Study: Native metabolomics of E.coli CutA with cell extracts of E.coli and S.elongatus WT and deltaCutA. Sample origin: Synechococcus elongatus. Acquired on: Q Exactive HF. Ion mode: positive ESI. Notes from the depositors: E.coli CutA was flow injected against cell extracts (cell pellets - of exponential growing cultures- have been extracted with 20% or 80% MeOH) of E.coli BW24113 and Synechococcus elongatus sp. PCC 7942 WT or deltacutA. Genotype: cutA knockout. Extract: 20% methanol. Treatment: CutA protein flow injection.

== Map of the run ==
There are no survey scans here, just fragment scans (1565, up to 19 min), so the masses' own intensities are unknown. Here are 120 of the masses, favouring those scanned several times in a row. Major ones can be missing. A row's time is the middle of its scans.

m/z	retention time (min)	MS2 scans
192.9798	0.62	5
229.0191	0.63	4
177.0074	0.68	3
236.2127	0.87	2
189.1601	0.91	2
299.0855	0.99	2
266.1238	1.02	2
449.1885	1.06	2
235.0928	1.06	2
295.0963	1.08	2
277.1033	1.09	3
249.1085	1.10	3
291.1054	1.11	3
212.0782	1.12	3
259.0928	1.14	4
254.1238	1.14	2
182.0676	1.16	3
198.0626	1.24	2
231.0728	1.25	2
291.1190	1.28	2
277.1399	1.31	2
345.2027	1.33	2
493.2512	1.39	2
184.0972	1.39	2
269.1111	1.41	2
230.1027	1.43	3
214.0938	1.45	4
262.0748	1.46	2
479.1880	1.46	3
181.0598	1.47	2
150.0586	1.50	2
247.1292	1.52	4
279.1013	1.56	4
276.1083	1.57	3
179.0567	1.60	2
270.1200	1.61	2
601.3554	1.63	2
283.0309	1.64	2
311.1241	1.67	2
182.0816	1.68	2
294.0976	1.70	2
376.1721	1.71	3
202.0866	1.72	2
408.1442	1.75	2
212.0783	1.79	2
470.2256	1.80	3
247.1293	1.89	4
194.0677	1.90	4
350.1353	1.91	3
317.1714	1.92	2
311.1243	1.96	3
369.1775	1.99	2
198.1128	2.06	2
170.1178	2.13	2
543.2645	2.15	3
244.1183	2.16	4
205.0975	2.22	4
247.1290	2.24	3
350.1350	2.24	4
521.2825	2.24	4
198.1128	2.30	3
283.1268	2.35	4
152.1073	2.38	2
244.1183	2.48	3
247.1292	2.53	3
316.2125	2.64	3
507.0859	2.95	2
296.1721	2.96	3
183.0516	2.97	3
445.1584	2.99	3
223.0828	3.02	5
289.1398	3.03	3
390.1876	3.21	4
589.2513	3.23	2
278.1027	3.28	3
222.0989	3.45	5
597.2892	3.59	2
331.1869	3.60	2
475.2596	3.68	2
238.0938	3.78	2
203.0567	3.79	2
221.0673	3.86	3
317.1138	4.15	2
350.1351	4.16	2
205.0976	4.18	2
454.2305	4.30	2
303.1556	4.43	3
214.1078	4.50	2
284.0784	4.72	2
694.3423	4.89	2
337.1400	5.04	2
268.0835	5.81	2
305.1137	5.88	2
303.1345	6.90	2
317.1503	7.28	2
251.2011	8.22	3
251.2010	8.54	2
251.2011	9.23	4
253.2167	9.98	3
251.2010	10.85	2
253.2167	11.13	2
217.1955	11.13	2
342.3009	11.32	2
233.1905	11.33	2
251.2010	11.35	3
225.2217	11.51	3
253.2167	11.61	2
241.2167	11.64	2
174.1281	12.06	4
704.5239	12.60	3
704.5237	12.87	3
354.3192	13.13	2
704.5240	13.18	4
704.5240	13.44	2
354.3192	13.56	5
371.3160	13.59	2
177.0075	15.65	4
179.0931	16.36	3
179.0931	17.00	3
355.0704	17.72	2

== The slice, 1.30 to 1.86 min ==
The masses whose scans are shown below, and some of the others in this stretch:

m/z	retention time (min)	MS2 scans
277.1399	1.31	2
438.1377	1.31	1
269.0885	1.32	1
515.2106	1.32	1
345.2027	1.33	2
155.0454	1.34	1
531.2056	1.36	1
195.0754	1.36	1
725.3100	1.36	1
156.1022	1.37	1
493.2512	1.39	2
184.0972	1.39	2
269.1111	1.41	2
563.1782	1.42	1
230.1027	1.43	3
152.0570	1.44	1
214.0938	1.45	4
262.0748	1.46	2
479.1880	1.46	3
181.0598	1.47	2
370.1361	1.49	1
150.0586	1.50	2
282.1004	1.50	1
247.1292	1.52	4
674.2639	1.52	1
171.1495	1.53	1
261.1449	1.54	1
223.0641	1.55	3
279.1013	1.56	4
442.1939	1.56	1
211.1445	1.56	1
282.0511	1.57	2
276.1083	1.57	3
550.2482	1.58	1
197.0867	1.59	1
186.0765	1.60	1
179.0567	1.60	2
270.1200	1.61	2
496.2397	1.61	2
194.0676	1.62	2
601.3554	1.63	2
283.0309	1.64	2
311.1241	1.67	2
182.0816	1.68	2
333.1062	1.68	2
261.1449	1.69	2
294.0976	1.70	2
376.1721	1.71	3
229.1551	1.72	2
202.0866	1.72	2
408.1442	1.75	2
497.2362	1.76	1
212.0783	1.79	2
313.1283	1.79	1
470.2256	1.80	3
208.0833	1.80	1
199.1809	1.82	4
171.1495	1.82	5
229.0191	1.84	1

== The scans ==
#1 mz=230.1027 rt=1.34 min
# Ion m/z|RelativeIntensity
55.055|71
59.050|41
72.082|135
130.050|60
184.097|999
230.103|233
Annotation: Likely formula C10H15NO5 ([M+H]+, ion C10H16NO5+). Estimated probability 0.82.
Peak formulas, by exact mass: 55.055 = C4H7+; 59.050 = C3H7O+; 72.082 = C4H10N+; 130.050 = C5H8NO3+; 184.097 = C9H14NO3+ (CH2O2 lost); 230.103 = precursor
Possible structures for C10H15NO5 [M+H]+ (probability): CC(C)C(C(=O)O)N1C(=O)CCC1C(=O)O (in silico) (16%); CC(C)C(C(=O)O)N1CC(C(=O)O)CC1=O (5%); none of these (79%)

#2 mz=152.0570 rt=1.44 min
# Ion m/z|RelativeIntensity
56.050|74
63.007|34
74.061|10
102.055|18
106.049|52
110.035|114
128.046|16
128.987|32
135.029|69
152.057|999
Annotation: Composition C5H6N5O+; not identified further.

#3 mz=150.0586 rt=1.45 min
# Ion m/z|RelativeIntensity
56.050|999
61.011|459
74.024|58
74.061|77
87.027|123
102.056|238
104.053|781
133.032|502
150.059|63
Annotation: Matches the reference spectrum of Methionine. Formula C5H11NO2S, ion [M+H]+, structure CSCCC(N)C(=O)O.
Peak formulas, by exact mass: 56.050 = C3H6N+ (C2H6O2S lost); 61.011 = C2H5S+ (C3H7NO2 lost); 74.024 = C2H4NO2+ (C3H8S lost); 74.061 = C3H8NO+ (C2H4OS lost); 87.027 = C4H7S+ (CH5NO2 lost); 102.056 = C4H8NO2+ (CH4S lost); 104.053 = C4H10NS+ (CH2O2 lost); 133.032 = C5H9O2S+ (NH3 lost); 150.059 = precursor

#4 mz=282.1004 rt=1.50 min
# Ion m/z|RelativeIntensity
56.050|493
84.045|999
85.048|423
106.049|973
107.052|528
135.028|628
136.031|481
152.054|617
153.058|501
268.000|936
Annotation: Losses from the precursor: C5H7NO3 to 153.058.

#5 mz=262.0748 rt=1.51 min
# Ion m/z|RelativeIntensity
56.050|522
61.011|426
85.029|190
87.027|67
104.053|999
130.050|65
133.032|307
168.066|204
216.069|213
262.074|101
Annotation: Composition C10H16NO5S+; not identified further. Estimated probability 0.99. Likely class: Carboxylic acids and derivatives.
Peak formulas, by exact mass: 56.050 = C3H6N+; 61.011 = C2H5S+; 85.029 = C4H5O2+; 87.027 = C4H7S+; 104.053 = C4H10NS+; 130.050 = C5H8NO3+; 133.032 = C5H9O2S+; 168.066 = C8H10NO3+ (C2H6O2S lost); 216.069 = C9H14NO3S+ (CH2O2 lost); 262.074 = precursor
Possible structures for C10H15NO5S [M+H]+ (probability): CSCCC(NC(=O)C1CCC(=O)O1)C(=O)O (in silico) (5%); CSCCC(NC(=O)C1=COCCO1)C(=O)O (5%); CSCCC(NC(=O)CCC(=O)C=O)C(=O)O (in silico) (4%); none of these (86%)

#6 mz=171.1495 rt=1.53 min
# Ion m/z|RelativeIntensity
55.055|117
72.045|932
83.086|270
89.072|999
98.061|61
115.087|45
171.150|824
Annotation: Likely formula C9H18N2O ([M+H]+, ion C9H19N2O+). Estimated probability 0.90.
Peak formulas, by exact mass: 55.055 = C4H7+; 72.045 = C3H6NO+ (C6H13N lost); 83.086 = C6H11+ (C3H8N2O lost); 89.072 = C3H9N2O+ (C6H10 lost); 98.061 = C5H8NO+ (C4H11N lost); 115.087 = C5H11N2O+ (C4H8 lost); 171.150 = precursor
Possible structures for C9H18N2O [M+H]+ (probability): 3-Cyclohexyl-1,1-dimethylurea, CN(C)C(=O)NC1CCCCC1 (28%); none of these (72%)

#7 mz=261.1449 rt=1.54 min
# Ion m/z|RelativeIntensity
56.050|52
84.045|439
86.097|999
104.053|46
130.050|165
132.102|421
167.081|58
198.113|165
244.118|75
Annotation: gamma-Glutamylleucine, C11H20N2O5, [M+H]+, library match (level 2). SMILES CC(C)CC(NC(=O)CCC(N)C(=O)O)C(=O)O No standard was run, so an isomer is possible.
Peak formulas, by exact mass: 56.050 = C3H6N+; 84.045 = C4H6NO+; 86.097 = C5H12N+; 130.050 = C5H8NO3+; 132.102 = C6H14NO2+; 198.113 = C10H16NO3+ (CH5NO2 lost); 244.118 = C11H18NO5+ (NH3 lost)

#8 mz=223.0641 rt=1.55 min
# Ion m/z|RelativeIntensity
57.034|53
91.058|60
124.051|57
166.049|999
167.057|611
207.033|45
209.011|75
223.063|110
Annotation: Small ions: 124.051 C5H6N3O+.

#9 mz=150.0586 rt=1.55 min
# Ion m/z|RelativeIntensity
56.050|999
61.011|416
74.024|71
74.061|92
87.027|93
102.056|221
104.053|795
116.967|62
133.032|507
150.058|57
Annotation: Level 2: Methionine | C5H11NO2S | [M+H]+ | CSCCC(N)C(=O)O.
Peak formulas, by exact mass: 56.050 = C3H6N+ (C2H6O2S lost); 61.011 = C2H5S+ (C3H7NO2 lost); 74.024 = C2H4NO2+ (C3H8S lost); 74.061 = C3H8NO+ (C2H4OS lost); 87.027 = C4H7S+ (CH5NO2 lost); 102.056 = C4H8NO2+ (CH4S lost); 104.053 = C4H10NS+ (CH2O2 lost); 133.032 = C5H9O2S+ (NH3 lost); 150.058 = precursor

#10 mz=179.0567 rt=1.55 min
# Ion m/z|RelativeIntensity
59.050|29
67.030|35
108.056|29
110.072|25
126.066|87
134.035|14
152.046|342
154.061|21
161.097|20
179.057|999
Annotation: Likely formula C7H6N4O2 ([M+H]+, ion C7H7N4O2+). Estimated probability 0.95.
Peak formulas, by exact mass: 67.030 = C3H3N2+; 108.056 = C5H6N3+ (C2HNO2 lost); 134.035 = C6H4N3O+ (CH3NO lost); 152.046 = C6H6N3O2+ (HCN lost); 179.057 = precursor
Possible structures for C7H6N4O2 [M+H]+ (probability): 6-methyl-1H-pteridine-2,4-dione, Cc1cnc2[nH]c(=O)[nH]c(=O)c2n1 (17%); 7-methyl-1H-pteridine-2,4-dione, Cc1cnc2c(=O)[nH]c(=O)[nH]c2n1 (7%); none of these (76%)

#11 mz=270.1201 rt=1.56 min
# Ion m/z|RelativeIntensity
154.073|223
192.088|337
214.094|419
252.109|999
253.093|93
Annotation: Likely formula C10H15N5O4 ([M+H]+, ion C10H16N5O4+). Estimated probability 0.94.
Peak formulas, by exact mass: 154.073 = C5H8N5O+; 192.088 = C8H10N5O+ (C2H6O3 lost); 214.094 = C7H12N5O3+ (C3H4O lost); 252.109 = C10H14N5O3+ (H2O lost); 253.093 = C10H13N4O4+ (NH3 lost)

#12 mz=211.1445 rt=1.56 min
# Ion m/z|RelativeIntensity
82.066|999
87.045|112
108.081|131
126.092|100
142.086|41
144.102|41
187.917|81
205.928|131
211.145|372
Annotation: Composition C11H19N2O2+; not identified further. Estimated probability 0.99.
Peak formulas, by exact mass: 82.066 = C5H8N+; 87.045 = C4H7O2+; 108.081 = C7H10N+; 126.092 = C7H12NO+ (C4H7NO lost); 142.086 = C7H12NO2+ (C4H7N lost); 144.102 = C7H14NO2+ (C4H5N lost); 211.145 = precursor
Possible structures for C11H18N2O2 [M+H]+ (probability): O=C(O)CCCNCCCn1cccc1 (in silico) (12%); none of these (88%)

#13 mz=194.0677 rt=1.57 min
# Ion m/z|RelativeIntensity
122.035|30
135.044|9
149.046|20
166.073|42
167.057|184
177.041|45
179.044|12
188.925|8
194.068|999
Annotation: Likely formula C7H7N5O2 ([M+H]+, ion C7H8N5O2+). Estimated probability 1.00. Likely class: Pteridines and derivatives.
Peak formulas, by exact mass: 122.035 = C5H4N3O+ (C2H4N2O lost); 149.046 = C6H5N4O+ (CH3NO lost); 166.073 = C6H8N5O+ (CO lost); 167.057 = C6H7N4O2+ (HCN lost); 177.041 = C7H5N4O2+ (NH3 lost); 194.068 = precursor
Possible structures for C7H7N5O2 [M+H]+ (probability): 6-(hydroxymethyl)-2-imino-1H-pteridin-4-ol, N=c1nc(O)c2nc(CO)cnc2[nH]1 (43%); 2-amino-3-methyl-5H-pteridine-4,6-dione, Cn1c(N)nc2ncc(=O)[nH]c2c1=O (8%); 2-amino-7-methyl-3,5-dihydropteridine-4,6-dione, Cc1nc2[nH]c(=N)nc(O)c2[nH]c1=O (5%); 2-amino-3-methyl-8H-pteridine-4,7-dione, Cn1c(N)nc2[nH]c(=O)cnc2c1=O (3%); none of these (41%)

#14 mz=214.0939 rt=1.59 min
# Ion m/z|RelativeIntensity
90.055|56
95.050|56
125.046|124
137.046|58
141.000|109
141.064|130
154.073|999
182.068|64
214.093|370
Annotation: Likely formula C7H11N5O3 ([M+H]+, ion C7H12N5O3+). Estimated probability 0.97.
Peak formulas, by exact mass: 90.055 = C3H8NO2+; 125.046 = C4H5N4O+ (C3H7NO2 lost); 137.046 = C5H5N4O+ (C2H7NO2 lost); 154.073 = C5H8N5O+ (C2H4O2 lost); 182.068 = C6H8N5O2+ (CH4O lost); 214.093 = precursor
Possible structures for C7H11N5O3 [M+H]+ (probability): COC(=O)CNc1nc(N)[nH]c(=O)c1N (in silico) (18%); none of these (82%)

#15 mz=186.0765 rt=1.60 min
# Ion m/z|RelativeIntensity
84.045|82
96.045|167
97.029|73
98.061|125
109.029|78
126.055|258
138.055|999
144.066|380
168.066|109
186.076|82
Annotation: Composition C8H12NO4+; not identified further. Estimated probability 1.00.
Peak formulas, by exact mass: 84.045 = C4H6NO+; 96.045 = C5H6NO+ (C3H6O3 lost); 97.029 = C5H5O2+ (C3H7NO2 lost); 98.061 = C5H8NO+ (C3H4O3 lost); 109.029 = C6H5O2+ (C2H7NO2 lost); 126.055 = C6H8NO2+ (C2H4O2 lost); 138.055 = C7H8NO2+ (CH4O2 lost); 144.066 = C6H10NO3+ (C2H2O lost); 168.066 = C8H10NO3+ (H2O lost); 186.076 = precursor

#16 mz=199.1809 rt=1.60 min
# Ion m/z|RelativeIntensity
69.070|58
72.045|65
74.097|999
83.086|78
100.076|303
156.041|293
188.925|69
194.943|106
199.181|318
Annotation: Likely formula C11H22N2O ([M+H]+, ion C11H23N2O+). Estimated probability 0.93. Likely class: Organic carbonic acids and derivatives.
Peak formulas, by exact mass: 69.070 = C5H9+; 72.045 = C3H6NO+; 74.097 = C4H12N+; 83.086 = C6H11+; 100.076 = C5H10NO+ (C6H13N lost); 199.181 = precursor
Possible structures for C11H22N2O [M+H]+ (probability): 3-cyclohexyl-1,1-diethylurea, CCN(CC)C(=O)NC1CCCCC1 (20%); none of these (80%)

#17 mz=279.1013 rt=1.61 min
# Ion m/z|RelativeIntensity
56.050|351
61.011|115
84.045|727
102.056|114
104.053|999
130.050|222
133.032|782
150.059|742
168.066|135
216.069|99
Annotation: Neutral formula C10H18N2O5S ([M+H]+); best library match gamma-Glutamylmethionine, SMILES CSCCC(NC(=O)CCC(N)C(=O)O)C(=O)O.
Peak formulas, by exact mass: 56.050 = C3H6N+; 61.011 = C2H5S+; 84.045 = C4H6NO+; 102.056 = C4H8NO2+; 104.053 = C4H10NS+; 130.050 = C5H8NO3+; 133.032 = C5H9O2S+; 150.059 = C5H12NO2S+; 168.066 = C8H10NO3+; 216.069 = C9H14NO3S+ (CH5NO2 lost)

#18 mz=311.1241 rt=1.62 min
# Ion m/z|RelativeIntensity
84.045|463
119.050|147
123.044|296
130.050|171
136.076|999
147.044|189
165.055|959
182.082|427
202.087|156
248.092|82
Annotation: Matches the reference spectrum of Glutamyltyrosine. Formula C14H18N2O6, ion [M+H]+, structure NC(CCC(=O)NC(Cc1ccc(O)cc1)C(=O)O)C(=O)O.
Peak formulas, by exact mass: 84.045 = C4H6NO+; 119.050 = C8H7O+; 123.044 = C7H7O2+; 130.050 = C5H8NO3+; 136.076 = C8H10NO+ tyrosine immonium; 147.044 = C9H7O2+; 165.055 = C9H9O3+; 182.082 = C9H12NO3+; 202.087 = C12H12NO2+; 248.092 = C13H14NO4+ (CH5NO2 lost)

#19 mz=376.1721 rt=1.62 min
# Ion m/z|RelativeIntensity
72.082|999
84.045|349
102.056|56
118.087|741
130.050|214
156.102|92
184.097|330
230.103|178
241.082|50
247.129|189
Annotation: Likely formula C15H25N3O8 ([M+H]+, ion C15H26N3O8+). Estimated probability 0.99.
Peak formulas, by exact mass: 72.082 = C4H10N+; 84.045 = C4H6NO+; 102.056 = C4H8NO2+; 118.087 = C5H12NO2+; 130.050 = C5H8NO3+; 156.102 = C8H14NO2+; 184.097 = C9H14NO3+; 230.103 = C10H16NO5+; 241.082 = C10H13N2O5+; 247.129 = C10H19N2O5+
Possible structures for C15H25N3O8 [M+H]+ (probability): CC(C)C(NC(=O)CCC(NC(=O)CCC(N)C(=O)O)C(=O)O)C(=O)O (in silico) (19%); none of these (81%)

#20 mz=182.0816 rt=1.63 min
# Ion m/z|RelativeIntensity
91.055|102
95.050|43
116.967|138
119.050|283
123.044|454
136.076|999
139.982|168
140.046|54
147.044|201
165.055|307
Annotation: [M+H]+ of Tyrosine (C9H11NO3); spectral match. NC(Cc1ccc(O)cc1)C(=O)O.
Peak formulas, by exact mass: 91.055 = C7H7+ (C2H5NO3 lost); 95.050 = C6H7O+ (C3H5NO2 lost); 119.050 = C8H7O+ (CH5NO2 lost); 123.044 = C7H7O2+ (C2H5NO lost); 136.076 = C8H10NO+ (CH2O2 lost); 147.044 = C9H7O2+ (H2O + NH3 lost); 165.055 = C9H9O3+ (NH3 lost)

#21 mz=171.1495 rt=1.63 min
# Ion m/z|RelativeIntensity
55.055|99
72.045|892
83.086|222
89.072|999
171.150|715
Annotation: Likely formula C9H18N2O ([M+H]+, ion C9H19N2O+). Estimated probability 0.91.
Peak formulas, by exact mass: 55.055 = C4H7+; 72.045 = C3H6NO+ (C6H13N lost); 83.086 = C6H11+ (C3H8N2O lost); 89.072 = C3H9N2O+ (C6H10 lost); 171.150 = precursor
Possible structures for C9H18N2O [M+H]+ (probability): 3-Cyclohexyl-1,1-dimethylurea, CN(C)C(=O)NC1CCCCC1 (28%); none of these (72%)

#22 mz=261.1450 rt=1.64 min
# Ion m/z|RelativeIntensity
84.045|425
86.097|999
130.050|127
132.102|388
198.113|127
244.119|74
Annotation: [M+H]+, C11H20N2O5, OC(=O)C(CC(C)C)NC(=O)CCC(N)C(=O)O, gamma-Glutamylleucine [level 2] Isomers are not excluded.
Peak formulas, by exact mass: 84.045 = C4H6NO+; 86.097 = C5H12N+; 130.050 = C5H8NO3+; 132.102 = C6H14NO2+; 198.113 = C10H16NO3+ (CH5NO2 lost); 244.119 = C11H18NO5+ (NH3 lost)

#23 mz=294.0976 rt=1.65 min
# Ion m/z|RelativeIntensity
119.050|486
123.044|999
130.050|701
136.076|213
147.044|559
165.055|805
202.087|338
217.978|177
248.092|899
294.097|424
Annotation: Appears at about the same time as scan 18, and the two masses fit one molecule, C14H18N2O6, as [M+H]+ there and [M+H-NH3]+ here. The ion is then C14H16NO6+.
Peak formulas, by exact mass: 119.050 = C8H7O+; 123.044 = C7H7O2+; 130.050 = C5H8NO3+; 147.044 = C9H7O2+; 165.055 = C9H9O3+; 202.087 = C12H12NO2+ (C2H4O4 lost); 248.092 = C13H14NO4+ (CH2O2 lost); 294.097 = precursor

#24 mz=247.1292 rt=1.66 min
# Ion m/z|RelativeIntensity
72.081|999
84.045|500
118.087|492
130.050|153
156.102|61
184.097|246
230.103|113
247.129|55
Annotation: Composition C10H19N2O5+; not identified further. Estimated probability 1.00.
Peak formulas, by exact mass: 72.081 = C4H10N+; 84.045 = C4H6NO+; 118.087 = C5H12NO2+; 130.050 = C5H8NO3+; 156.102 = C8H14NO2+ (C2H5NO3 lost); 184.097 = C9H14NO3+ (CH5NO2 lost); 230.103 = C10H16NO5+ (NH3 lost); 247.129 = precursor

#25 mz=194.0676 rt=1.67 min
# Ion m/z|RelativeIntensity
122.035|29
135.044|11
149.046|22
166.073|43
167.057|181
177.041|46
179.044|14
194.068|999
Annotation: Likely formula C7H7N5O2 ([M+H]+, ion C7H8N5O2+). Estimated probability 1.00.
Peak formulas, by exact mass: 122.035 = C5H4N3O+ (C2H4N2O lost); 149.046 = C6H5N4O+ (CH3NO lost); 166.073 = C6H8N5O+ (CO lost); 167.057 = C6H7N4O2+ (HCN lost); 177.041 = C7H5N4O2+ (NH3 lost); 194.068 = precursor
Possible structures for C7H7N5O2 [M+H]+ (probability): 6-(hydroxymethyl)-2-imino-1H-pteridin-4-ol, N=c1nc(O)c2nc(CO)cnc2[nH]1 (43%); 2-amino-3-methyl-5H-pteridine-4,6-dione, Cn1c(N)nc2ncc(=O)[nH]c2c1=O (8%); 2-amino-7-methyl-3,5-dihydropteridine-4,6-dione, Cc1nc2[nH]c(=N)nc(O)c2[nH]c1=O (5%); 2-amino-3-methyl-8H-pteridine-4,7-dione, Cn1c(N)nc2[nH]c(=O)cnc2c1=O (3%); none of these (41%)

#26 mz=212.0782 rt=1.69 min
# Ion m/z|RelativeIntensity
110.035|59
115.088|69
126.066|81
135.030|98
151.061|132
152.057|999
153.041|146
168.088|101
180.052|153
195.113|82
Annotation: Likely formula C7H9N5O3 ([M+H]+, ion C7H10N5O3+). Estimated probability 0.92.
Peak formulas, by exact mass: 110.035 = C4H4N3O+; 126.066 = C5H8N3O+ (C2H2N2O2 lost); 135.030 = C5H3N4O+ (C2H7NO2 lost); 151.061 = C6H7N4O+ (CH3NO2 lost); 152.057 = C5H6N5O+ (C2H4O2 lost); 153.041 = C5H5N4O2+ (C2H5NO lost); 168.088 = C6H10N5O+ (CO2 lost); 180.052 = C6H6N5O2+ (CH4O lost)

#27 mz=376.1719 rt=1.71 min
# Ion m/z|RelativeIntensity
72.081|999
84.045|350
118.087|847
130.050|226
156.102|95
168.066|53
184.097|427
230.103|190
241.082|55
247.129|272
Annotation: Likely formula C15H25N3O8 ([M+H]+, ion C15H26N3O8+). Estimated probability 0.99.
Peak formulas, by exact mass: 72.081 = C4H10N+; 84.045 = C4H6NO+; 118.087 = C5H12NO2+; 130.050 = C5H8NO3+; 156.102 = C8H14NO2+; 168.066 = C8H10NO3+; 184.097 = C9H14NO3+; 230.103 = C10H16NO5+; 241.082 = C10H13N2O5+; 247.129 = C10H19N2O5+
Possible structures for C15H25N3O8 [M+H]+ (probability): CC(C)C(NC(=O)CCC(NC(=O)CCC(N)C(=O)O)C(=O)O)C(=O)O (in silico) (19%); none of these (81%)

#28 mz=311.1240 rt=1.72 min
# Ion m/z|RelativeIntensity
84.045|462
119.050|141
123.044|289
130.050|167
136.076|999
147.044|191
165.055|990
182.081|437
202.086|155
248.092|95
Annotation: [M+H]+, C14H18N2O6, NC(CCC(=O)NC(Cc1ccc(O)cc1)C(=O)O)C(=O)O, Glutamyltyrosine [level 2].
Peak formulas, by exact mass: 84.045 = C4H6NO+; 119.050 = C8H7O+; 123.044 = C7H7O2+; 130.050 = C5H8NO3+; 136.076 = C8H10NO+ tyrosine immonium; 147.044 = C9H7O2+; 165.055 = C9H9O3+; 182.081 = C9H12NO3+; 202.086 = C12H12NO2+; 248.092 = C13H14NO4+ (CH5NO2 lost)

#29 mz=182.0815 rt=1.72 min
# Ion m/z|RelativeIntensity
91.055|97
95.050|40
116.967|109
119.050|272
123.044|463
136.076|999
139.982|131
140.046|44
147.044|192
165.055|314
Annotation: Level 2: Tyrosine | C9H11NO3 | [M+H]+ | c1cc(O)ccc1CC(N)C(=O)O.
Peak formulas, by exact mass: 91.055 = C7H7+ (C2H5NO3 lost); 95.050 = C6H7O+ (C3H5NO2 lost); 119.050 = C8H7O+ (CH5NO2 lost); 123.044 = C7H7O2+ (C2H5NO lost); 136.076 = C8H10NO+ (CH2O2 lost); 147.044 = C9H7O2+ (H2O + NH3 lost); 165.055 = C9H9O3+ (NH3 lost)

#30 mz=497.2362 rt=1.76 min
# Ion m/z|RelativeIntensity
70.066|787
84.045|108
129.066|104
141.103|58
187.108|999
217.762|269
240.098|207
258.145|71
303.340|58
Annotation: Likely formula C21H32N6O8 ([M+H]+, ion C21H33N6O8+). Estimated probability 0.97.
Peak formulas, by exact mass: 70.066 = C4H8N+; 84.045 = C4H6NO+; 129.066 = C5H9N2O2+; 141.103 = C7H13N2O+; 187.108 = C8H15N2O3+; 240.098 = C10H14N3O4+; 258.145 = C11H20N3O4+
Possible structures for C21H32N6O8 [M+H]+ (probability): CC(NC(=O)C1CCCN1C(=O)C(C)NC(=O)C(CCC(N)=O)NC(=O)C1CCC(=O)N1)C(=O)O (in silico) (22%); none of these (78%)

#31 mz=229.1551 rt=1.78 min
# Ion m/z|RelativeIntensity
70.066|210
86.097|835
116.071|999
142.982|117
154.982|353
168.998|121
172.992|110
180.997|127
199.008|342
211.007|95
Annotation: Likely formula C11H20N2O3 ([M+H]+, ion C11H21N2O3+). Estimated probability 0.94.
Peak formulas, by exact mass: 70.066 = C4H8N+; 86.097 = C5H12N+; 116.071 = C5H10NO2+
Possible structures for C11H20N2O3 [M+H]+ (probability): Leucylproline, CC(C)CC(N)C(=O)N1CCCC1C(=O)O (18%); H-Ile-Pro-OH, CCC(C)C(N)C(=O)N1CCCC1C(=O)O (12%); none of these (70%)

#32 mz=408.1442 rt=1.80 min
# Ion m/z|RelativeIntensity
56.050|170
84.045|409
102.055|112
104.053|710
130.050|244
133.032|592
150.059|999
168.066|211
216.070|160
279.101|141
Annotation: Likely formula C15H25N3O8S ([M+H]+, ion C15H26N3O8S+). Estimated probability 0.97.
Peak formulas, by exact mass: 56.050 = C3H6N+; 84.045 = C4H6NO+; 102.055 = C4H8NO2+; 104.053 = C4H10NS+; 130.050 = C5H8NO3+; 133.032 = C5H9O2S+; 150.059 = C5H12NO2S+; 168.066 = C8H10NO3+; 216.070 = C9H14NO3S+; 279.101 = C10H19N2O5S+
Possible structures for C15H25N3O8S [M+H]+ (probability): gamma-Glutamyl-gamma-glutamyl-methionine, CSCCC(NC(=O)CCC(NC(=O)CCC(N)C(=O)O)C(=O)O)C(=O)O (23%); CSCCC(NC(=O)CCC(N)C(=O)NC(CCC(=O)O)C(=O)O)C(=O)O (in silico) (3%); none of these (74%)

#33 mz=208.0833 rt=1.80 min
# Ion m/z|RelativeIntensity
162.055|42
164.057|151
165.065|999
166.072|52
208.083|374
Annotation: Likely formula C8H9N5O2 ([M+H]+, ion C8H10N5O2+). Estimated probability 0.98. Likely class: Pteridines and derivatives.
Peak formulas, by exact mass: 164.057 = C6H6N5O+ (C2H4O lost); 165.065 = C6H7N5O+•; 166.072 = C6H8N5O+ (C2H2O lost); 208.083 = precursor

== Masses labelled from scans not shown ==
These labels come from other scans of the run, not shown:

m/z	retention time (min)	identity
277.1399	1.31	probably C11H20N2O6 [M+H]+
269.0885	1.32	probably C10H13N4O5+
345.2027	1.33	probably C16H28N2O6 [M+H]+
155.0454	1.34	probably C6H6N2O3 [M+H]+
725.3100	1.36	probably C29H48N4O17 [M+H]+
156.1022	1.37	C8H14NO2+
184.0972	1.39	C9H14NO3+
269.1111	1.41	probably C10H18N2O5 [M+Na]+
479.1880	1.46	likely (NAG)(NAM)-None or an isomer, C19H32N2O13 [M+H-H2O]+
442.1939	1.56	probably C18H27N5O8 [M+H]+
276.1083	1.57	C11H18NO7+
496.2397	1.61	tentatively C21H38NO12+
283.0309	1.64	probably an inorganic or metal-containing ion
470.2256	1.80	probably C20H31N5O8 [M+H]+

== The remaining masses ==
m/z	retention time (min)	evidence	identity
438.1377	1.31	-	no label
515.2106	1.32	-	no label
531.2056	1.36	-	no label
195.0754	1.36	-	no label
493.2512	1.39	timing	probably [2M+H]+ of the molecule that gives 269.1111 (C10H18N2O5)
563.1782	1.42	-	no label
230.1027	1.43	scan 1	probably C10H15NO5 [M+H]+
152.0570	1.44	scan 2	probably C5H6N5O+
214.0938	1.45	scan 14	probably C7H11N5O3 [M+H]+
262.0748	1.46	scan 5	C10H16NO5S+
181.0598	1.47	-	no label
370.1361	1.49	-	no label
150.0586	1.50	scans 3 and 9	putatively Methionine, C5H11NO2S [M+H]+
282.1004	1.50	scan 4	no label
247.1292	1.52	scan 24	C10H19N2O5+
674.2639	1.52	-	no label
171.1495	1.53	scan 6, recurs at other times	probably C9H18N2O [M+H]+ (perhaps background, or a peak's tail)
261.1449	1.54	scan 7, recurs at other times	putatively gamma-Glutamylleucine or an isomer, C11H20N2O5 [M+H]+ (perhaps background, or a peak's tail)
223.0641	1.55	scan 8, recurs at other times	no label (perhaps background, or a peak's tail)
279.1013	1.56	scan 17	putatively gamma-Glutamylmethionine, C10H18N2O5S [M+H]+
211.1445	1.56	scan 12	C11H19N2O2+
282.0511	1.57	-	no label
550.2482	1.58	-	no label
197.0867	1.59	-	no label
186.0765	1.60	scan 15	C8H12NO4+
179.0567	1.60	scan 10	probably C7H6N4O2 [M+H]+
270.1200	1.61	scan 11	probably C10H15N5O4 [M+H]+
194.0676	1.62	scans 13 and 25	probably C7H7N5O2 [M+H]+
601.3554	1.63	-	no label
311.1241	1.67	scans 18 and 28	putatively Glutamyltyrosine, C14H18N2O6 [M+H]+
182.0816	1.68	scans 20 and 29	putatively Tyrosine, C9H11NO3 [M+H]+
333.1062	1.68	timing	probably [M+Na]+ of the molecule that gives 311.1241 (putatively Glutamyltyrosine)
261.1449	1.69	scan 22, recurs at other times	putatively gamma-Glutamylleucine or an isomer, C11H20N2O5 [M+H]+ (perhaps background, or a peak's tail)
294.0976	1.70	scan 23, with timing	probably [M+H-NH3]+ of the molecule that gives 311.1241 (putatively Glutamyltyrosine)
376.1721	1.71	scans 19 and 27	probably C15H25N3O8 [M+H]+
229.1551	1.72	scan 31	probably C11H20N2O3 [M+H]+
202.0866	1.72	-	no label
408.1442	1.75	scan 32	probably C15H25N3O8S [M+H]+
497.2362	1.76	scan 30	probably C21H32N6O8 [M+H]+
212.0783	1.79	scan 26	probably C7H9N5O3 [M+H]+
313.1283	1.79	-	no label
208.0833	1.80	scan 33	probably C8H9N5O2 [M+H]+
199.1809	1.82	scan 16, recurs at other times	probably C11H22N2O [M+H]+ (perhaps background, or a peak's tail)
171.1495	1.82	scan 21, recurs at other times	probably C9H18N2O [M+H]+ (perhaps background, or a peak's tail)
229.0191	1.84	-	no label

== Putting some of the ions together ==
- At 1.41 min, 2 masses probably come from one molecule, C10H18N2O5: 269.1111 [M+Na]+ and 493.2512 [2M+H]+.
- At 1.67 min, 3 masses probably come from one molecule, putatively Glutamyltyrosine (C14H18N2O6): 311.1241 [M+H]+, 333.1062 [M+Na]+ and 294.0976 [M+H-NH3]+.